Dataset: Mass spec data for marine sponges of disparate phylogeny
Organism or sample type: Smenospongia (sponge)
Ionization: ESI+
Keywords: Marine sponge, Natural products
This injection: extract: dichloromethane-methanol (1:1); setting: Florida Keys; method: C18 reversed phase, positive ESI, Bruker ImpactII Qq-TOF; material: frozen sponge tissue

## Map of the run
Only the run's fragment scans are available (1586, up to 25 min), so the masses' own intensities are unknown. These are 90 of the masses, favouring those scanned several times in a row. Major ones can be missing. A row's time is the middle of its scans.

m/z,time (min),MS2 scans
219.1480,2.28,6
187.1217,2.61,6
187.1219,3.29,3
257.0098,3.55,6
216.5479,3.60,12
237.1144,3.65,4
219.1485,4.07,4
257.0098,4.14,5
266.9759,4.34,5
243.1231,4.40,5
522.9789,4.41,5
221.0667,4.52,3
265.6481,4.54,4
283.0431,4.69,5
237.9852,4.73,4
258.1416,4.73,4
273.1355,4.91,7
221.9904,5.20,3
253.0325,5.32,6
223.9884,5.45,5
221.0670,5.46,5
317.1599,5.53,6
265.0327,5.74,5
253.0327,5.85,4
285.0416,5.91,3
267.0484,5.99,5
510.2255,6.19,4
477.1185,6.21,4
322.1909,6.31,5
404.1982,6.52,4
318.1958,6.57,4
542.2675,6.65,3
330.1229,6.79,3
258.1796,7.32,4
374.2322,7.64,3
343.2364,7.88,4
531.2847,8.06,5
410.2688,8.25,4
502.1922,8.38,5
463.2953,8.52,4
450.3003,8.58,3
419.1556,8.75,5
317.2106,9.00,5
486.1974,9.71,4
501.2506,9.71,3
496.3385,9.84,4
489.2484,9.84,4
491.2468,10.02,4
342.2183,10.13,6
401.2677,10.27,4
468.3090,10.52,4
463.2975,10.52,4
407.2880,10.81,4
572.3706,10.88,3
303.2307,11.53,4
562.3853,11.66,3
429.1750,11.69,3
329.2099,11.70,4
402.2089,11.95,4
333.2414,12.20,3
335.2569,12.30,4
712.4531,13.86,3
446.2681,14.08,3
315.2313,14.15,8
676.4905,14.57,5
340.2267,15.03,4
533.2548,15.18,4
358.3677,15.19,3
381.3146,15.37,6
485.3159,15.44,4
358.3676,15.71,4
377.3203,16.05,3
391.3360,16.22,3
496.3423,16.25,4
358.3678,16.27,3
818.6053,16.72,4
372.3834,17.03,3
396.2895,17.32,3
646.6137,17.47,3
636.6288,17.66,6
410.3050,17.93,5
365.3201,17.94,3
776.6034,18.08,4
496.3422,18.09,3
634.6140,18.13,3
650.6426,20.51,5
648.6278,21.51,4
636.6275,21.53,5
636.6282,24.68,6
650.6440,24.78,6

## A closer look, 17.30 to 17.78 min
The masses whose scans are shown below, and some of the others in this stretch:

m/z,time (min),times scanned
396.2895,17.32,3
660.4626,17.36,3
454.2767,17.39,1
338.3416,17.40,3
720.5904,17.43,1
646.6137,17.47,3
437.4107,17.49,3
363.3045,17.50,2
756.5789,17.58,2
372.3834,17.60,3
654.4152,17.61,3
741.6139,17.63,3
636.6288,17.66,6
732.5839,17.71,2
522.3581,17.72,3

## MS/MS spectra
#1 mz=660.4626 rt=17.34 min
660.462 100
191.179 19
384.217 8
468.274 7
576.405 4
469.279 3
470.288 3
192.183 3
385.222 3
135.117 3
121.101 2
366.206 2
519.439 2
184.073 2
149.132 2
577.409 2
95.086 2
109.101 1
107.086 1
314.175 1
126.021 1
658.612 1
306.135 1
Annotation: Ion formula probably C42H62NO5+.
Annotated peaks:
m/z 95.086 C7H11+
m/z 107.086 C8H11+
m/z 109.101 C8H13+
m/z 121.101 C9H13+
m/z 135.117 C10H15+
m/z 149.132 C11H17+
m/z 314.175 C19H24NO3+
m/z 366.206 C23H28NO3+
m/z 384.217 C23H30NO4+
m/z 468.274 C28H38NO5+ (loss of C14H24)
m/z 470.288 C28H40NO5+ (loss of C14H22)
m/z 576.405 C37H54NO4+ (loss of C5H8O)
m/z 660.462 precursor

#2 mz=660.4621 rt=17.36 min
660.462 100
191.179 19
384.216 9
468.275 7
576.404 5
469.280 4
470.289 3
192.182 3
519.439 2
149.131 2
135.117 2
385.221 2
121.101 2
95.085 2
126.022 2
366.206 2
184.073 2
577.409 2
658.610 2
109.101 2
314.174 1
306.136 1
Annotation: Ion formula probably C42H62NO5+.
Annotated peaks:
m/z 95.085 C7H11+
m/z 109.101 C8H13+
m/z 121.101 C9H13+
m/z 135.117 C10H15+
m/z 149.131 C11H17+
m/z 314.174 C19H24NO3+
m/z 366.206 C23H28NO3+
m/z 384.216 C23H30NO4+
m/z 468.275 C28H38NO5+ (loss of C14H24)
m/z 469.280 C28H39NO5+•
m/z 470.289 C28H40NO5+ (loss of C14H22)
m/z 576.404 C37H54NO4+ (loss of C5H8O)
m/z 660.462 precursor

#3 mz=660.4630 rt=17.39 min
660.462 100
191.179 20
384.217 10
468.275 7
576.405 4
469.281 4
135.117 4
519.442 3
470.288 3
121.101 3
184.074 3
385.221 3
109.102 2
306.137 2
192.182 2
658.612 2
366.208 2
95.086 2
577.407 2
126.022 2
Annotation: Ion formula probably C42H62NO5+.
Annotated peaks:
m/z 109.102 C8H13+
m/z 121.101 C9H13+
m/z 135.117 C10H15+
m/z 384.217 C23H30NO4+
m/z 468.275 C28H38NO5+ (loss of C14H24)
m/z 469.281 C28H39NO5+•
m/z 470.288 C28H40NO5+ (loss of C14H22)
m/z 576.405 C37H54NO4+ (loss of C5H8O)
m/z 660.462 precursor

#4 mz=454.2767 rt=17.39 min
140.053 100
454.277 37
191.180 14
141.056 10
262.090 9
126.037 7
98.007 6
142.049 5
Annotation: By mass alone: 142.049 C6H8NO3+. Tentative formulas, best first: C28H40NO2S+, score 0.31.

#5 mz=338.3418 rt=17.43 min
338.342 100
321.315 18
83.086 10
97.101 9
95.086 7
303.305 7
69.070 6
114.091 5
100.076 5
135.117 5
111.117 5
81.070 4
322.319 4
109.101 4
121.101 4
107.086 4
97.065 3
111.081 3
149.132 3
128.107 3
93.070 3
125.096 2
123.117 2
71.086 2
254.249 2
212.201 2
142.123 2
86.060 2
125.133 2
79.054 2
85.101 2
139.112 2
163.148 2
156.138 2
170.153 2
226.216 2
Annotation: Ion C22H44NO+, likely [M+H]+ of C22H43NO; structure open.
Annotated peaks:
m/z 69.070 C5H9+
m/z 71.086 C5H11+
m/z 79.054 C6H7+
m/z 81.070 C6H9+
m/z 83.086 C6H11+
m/z 85.101 C6H13+
m/z 86.060 C4H8NO+
m/z 93.070 C7H9+
m/z 95.086 C7H11+
m/z 97.065 C6H9O+
m/z 97.101 C7H13+
m/z 100.076 C5H10NO+
m/z 107.086 C8H11+
m/z 109.101 C8H13+
m/z 111.081 C7H11O+
m/z 111.117 C8H15+
m/z 114.091 C6H12NO+
m/z 121.101 C9H13+
m/z 123.117 C9H15+
m/z 125.096 C8H13O+
m/z 125.133 C9H17+
m/z 128.107 C7H14NO+
m/z 135.117 C10H15+
m/z 139.112 C9H15O+ (loss of C13H29N)
m/z 142.123 C8H16NO+ (loss of C14H28)
m/z 149.132 C11H17+
m/z 156.138 C9H18NO+ (loss of C13H26)
m/z 163.148 C12H19+
m/z 170.153 C10H20NO+ (loss of C12H24)
m/z 212.201 C13H26NO+ (loss of C9H18)
m/z 226.216 C14H28NO+ (loss of C8H16)
m/z 303.305 C22H39+ (loss of H2O + NH3)
m/z 321.315 C22H41O+ (loss of NH3)
m/z 338.342 precursor

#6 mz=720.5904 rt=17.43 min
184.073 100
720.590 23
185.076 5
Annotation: ether phosphatidylcholine; PC O-32:0; C40H82NO7P; [M+H]+.
Annotated peaks:
m/z 184.073 C5H15NO4P+
m/z 720.590 precursor

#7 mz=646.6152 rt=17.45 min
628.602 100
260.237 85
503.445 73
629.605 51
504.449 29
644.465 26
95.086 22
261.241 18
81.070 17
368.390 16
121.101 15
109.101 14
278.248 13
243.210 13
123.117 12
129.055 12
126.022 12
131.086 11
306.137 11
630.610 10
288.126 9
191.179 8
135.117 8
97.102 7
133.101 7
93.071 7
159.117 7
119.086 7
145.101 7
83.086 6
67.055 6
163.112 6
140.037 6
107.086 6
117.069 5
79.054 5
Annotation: Ion C42H80NO3+, likely [M+H]+ of C42H79NO3; structure open.
Annotated peaks:
m/z 67.055 C5H7+
m/z 79.054 C6H7+
m/z 81.070 C6H9+
m/z 83.086 C6H11+
m/z 93.071 C7H9+
m/z 95.086 C7H11+
m/z 97.102 C7H13+
m/z 107.086 C8H11+
m/z 109.101 C8H13+
m/z 117.069 C9H9+
m/z 119.086 C9H11+
m/z 121.101 C9H13+
m/z 123.117 C9H15+
m/z 129.055 C6H9O3+
m/z 131.086 C10H11+
m/z 133.101 C10H13+
m/z 135.117 C10H15+
m/z 145.101 C11H13+
m/z 163.112 C11H15O+
m/z 243.210 C18H27+
m/z 260.237 C18H30N+
m/z 278.248 C18H32NO+
m/z 503.445 C33H59O3+ (loss of C9H21N)
m/z 628.602 C42H78NO2+ (loss of H2O)
m/z 629.605 C42H79NO2+•

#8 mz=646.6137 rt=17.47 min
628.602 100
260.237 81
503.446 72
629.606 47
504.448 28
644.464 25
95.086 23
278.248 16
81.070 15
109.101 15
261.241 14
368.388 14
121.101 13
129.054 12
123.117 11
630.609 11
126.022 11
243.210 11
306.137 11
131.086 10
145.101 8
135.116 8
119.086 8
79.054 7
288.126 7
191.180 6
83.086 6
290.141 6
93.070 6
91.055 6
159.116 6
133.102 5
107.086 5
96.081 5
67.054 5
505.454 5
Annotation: Ion C42H80NO3+, likely [M+H]+ of C42H79NO3; structure open.
Annotated peaks:
m/z 67.054 C5H7+
m/z 79.054 C6H7+
m/z 81.070 C6H9+
m/z 83.086 C6H11+
m/z 91.055 C7H7+
m/z 93.070 C7H9+
m/z 95.086 C7H11+
m/z 96.081 C6H10N+
m/z 107.086 C8H11+
m/z 109.101 C8H13+
m/z 119.086 C9H11+
m/z 121.101 C9H13+
m/z 123.117 C9H15+
m/z 129.054 C6H9O3+
m/z 131.086 C10H11+
m/z 133.102 C10H13+
m/z 135.116 C10H15+
m/z 145.101 C11H13+
m/z 159.116 C12H15+
m/z 243.210 C18H27+
m/z 260.237 C18H30N+
m/z 278.248 C18H32NO+
m/z 368.388 C24H50NO+
m/z 503.446 C33H59O3+ (loss of C9H21N)
m/z 628.602 C42H78NO2+ (loss of H2O)

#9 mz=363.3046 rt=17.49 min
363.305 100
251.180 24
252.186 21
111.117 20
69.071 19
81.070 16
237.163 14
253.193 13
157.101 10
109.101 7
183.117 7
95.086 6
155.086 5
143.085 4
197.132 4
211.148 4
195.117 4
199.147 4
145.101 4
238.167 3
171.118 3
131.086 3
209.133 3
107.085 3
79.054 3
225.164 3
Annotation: The ion is C27H39+.
Annotated peaks:
m/z 69.071 C5H9+
m/z 79.054 C6H7+
m/z 81.070 C6H9+
m/z 95.086 C7H11+
m/z 107.085 C8H11+
m/z 109.101 C8H13+
m/z 111.117 C8H15+
m/z 131.086 C10H11+
m/z 143.085 C11H11+
m/z 145.101 C11H13+
m/z 155.086 C12H11+
m/z 157.101 C12H13+
m/z 183.117 C14H15+ (loss of C13H24)
m/z 197.132 C15H17+ (loss of C12H22)
m/z 199.147 C15H19+ (loss of C12H20)
m/z 209.133 C16H17+ (loss of C11H22)
m/z 211.148 C16H19+ (loss of C11H20)
m/z 225.164 C17H21+ (loss of C10H18)
m/z 237.163 C18H21+ (loss of C9H18)
m/z 251.180 C19H23+ (loss of C8H16)
m/z 252.186 C19H24+•
m/z 253.193 C19H25+ (loss of C8H14)
m/z 363.305 precursor

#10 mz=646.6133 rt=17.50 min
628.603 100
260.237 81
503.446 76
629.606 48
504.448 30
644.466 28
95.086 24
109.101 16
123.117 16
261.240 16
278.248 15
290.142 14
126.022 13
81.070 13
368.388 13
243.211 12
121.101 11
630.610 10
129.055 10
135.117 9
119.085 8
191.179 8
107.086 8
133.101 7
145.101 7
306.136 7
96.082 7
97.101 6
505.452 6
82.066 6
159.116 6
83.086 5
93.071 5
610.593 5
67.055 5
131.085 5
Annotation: Ion C42H80NO3+, likely [M+H]+ of C42H79NO3; structure open.
Annotated peaks:
m/z 67.055 C5H7+
m/z 81.070 C6H9+
m/z 82.066 C5H8N+
m/z 83.086 C6H11+
m/z 95.086 C7H11+
m/z 97.101 C7H13+
m/z 107.086 C8H11+
m/z 109.101 C8H13+
m/z 119.085 C9H11+
m/z 121.101 C9H13+
m/z 123.117 C9H15+
m/z 129.055 C6H9O3+
m/z 131.085 C10H11+
m/z 133.101 C10H13+
m/z 135.117 C10H15+
m/z 145.101 C11H13+
m/z 159.116 C12H15+
m/z 243.211 C18H27+
m/z 260.237 C18H30N+
m/z 278.248 C18H32NO+
m/z 368.388 C24H50NO+
m/z 503.446 C33H59O3+ (loss of C9H21N)
m/z 610.593 C42H76NO+ (loss of 2 H2O)
m/z 628.603 C42H78NO2+ (loss of H2O)

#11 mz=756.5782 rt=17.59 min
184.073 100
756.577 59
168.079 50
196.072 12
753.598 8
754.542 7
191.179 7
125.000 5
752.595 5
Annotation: Tentative formulas, best first: C43H84NO5P2+, score 0.08.

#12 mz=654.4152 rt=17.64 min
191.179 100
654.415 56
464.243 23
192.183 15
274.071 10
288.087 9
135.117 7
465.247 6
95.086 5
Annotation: By mass alone: 135.117 C10H15+, 95.086 C7H11+. Tentative formulas, best first: C42H56NO5+, score 0.29.

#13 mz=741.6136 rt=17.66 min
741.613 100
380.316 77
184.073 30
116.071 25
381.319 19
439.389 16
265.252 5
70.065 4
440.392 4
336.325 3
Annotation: By mass alone: 116.071 C5H10NO2+, 70.065 C4H8N+.

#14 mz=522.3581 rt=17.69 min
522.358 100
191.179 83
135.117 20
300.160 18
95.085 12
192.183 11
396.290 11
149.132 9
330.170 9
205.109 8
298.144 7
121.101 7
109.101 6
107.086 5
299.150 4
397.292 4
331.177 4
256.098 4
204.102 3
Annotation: By mass alone: 149.132 C11H17+, 135.117 C10H15+, 121.101 C9H13+, 109.101 C8H13+, 107.086 C8H11+, 95.085 C7H11+. Tentative formulas, best first: C33H48NO4+, score 0.31.

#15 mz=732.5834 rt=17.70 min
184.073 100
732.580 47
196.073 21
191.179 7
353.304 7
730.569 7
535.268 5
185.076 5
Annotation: Ion C41H83NO7P+, likely [M+H]+ of C41H82NO7P; structure open.
Annotated peaks:
m/z 184.073 C5H15NO4P+
m/z 196.073 C6H15NO4P+
m/z 353.304 C22H41O3+
m/z 732.580 precursor

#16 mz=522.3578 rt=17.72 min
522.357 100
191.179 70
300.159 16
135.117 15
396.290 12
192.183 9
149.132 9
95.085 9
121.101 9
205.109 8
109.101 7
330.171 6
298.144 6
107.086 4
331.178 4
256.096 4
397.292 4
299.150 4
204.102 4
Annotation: By mass alone: 149.132 C11H17+, 135.117 C10H15+, 121.101 C9H13+, 109.101 C8H13+, 107.086 C8H11+, 95.085 C7H11+. Tentative formulas, best first: C33H48NO4+, score 0.46.

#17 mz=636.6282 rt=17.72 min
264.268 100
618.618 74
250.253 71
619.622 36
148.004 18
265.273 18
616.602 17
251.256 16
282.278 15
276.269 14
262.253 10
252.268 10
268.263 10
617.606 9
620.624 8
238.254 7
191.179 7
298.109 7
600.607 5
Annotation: [M+H]+ of Cer 41:1;O2, C41H81NO3 (rule-based lipid annotation).
Annotated peaks:
m/z 250.253 C17H32N+
m/z 252.268 C17H34N+
m/z 262.253 C18H32N+
m/z 264.268 C18H34N+
m/z 268.263 C17H34NO+
m/z 276.269 C19H34N+
m/z 282.278 C18H36NO+
m/z 600.607 C41H78NO+ (loss of 2 H2O)
m/z 618.618 C41H80NO2+ (loss of H2O)

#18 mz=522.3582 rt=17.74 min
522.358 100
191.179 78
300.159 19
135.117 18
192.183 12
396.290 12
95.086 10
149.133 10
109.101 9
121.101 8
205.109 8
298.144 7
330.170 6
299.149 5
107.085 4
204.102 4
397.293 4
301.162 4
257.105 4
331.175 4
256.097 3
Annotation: By mass alone: 149.133 C11H17+, 135.117 C10H15+, 121.101 C9H13+, 109.101 C8H13+, 107.085 C8H11+, 95.086 C7H11+. Tentative formulas, best first: C33H48NO4+, score 0.32.

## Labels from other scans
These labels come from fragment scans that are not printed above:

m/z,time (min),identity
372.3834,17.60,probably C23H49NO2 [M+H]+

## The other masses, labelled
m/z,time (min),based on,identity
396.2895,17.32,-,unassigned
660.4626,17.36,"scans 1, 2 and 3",tentatively C42H62NO5+
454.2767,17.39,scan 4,unassigned
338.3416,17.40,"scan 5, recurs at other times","probably C22H43NO [M+H]+ (perhaps background, or a peak's tail)"
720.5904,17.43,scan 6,"PC O-32:0, C40H82NO7P [M+H]+"
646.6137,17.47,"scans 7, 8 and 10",probably C42H79NO3 [M+H]+
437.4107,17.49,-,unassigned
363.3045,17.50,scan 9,C27H39+
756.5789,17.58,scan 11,unassigned
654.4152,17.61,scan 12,unassigned
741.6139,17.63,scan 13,unassigned
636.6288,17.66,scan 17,"Cer 41:1;O2, C41H81NO3 [M+H]+"
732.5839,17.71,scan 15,probably C41H82NO7P [M+H]+
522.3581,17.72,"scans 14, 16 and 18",unassigned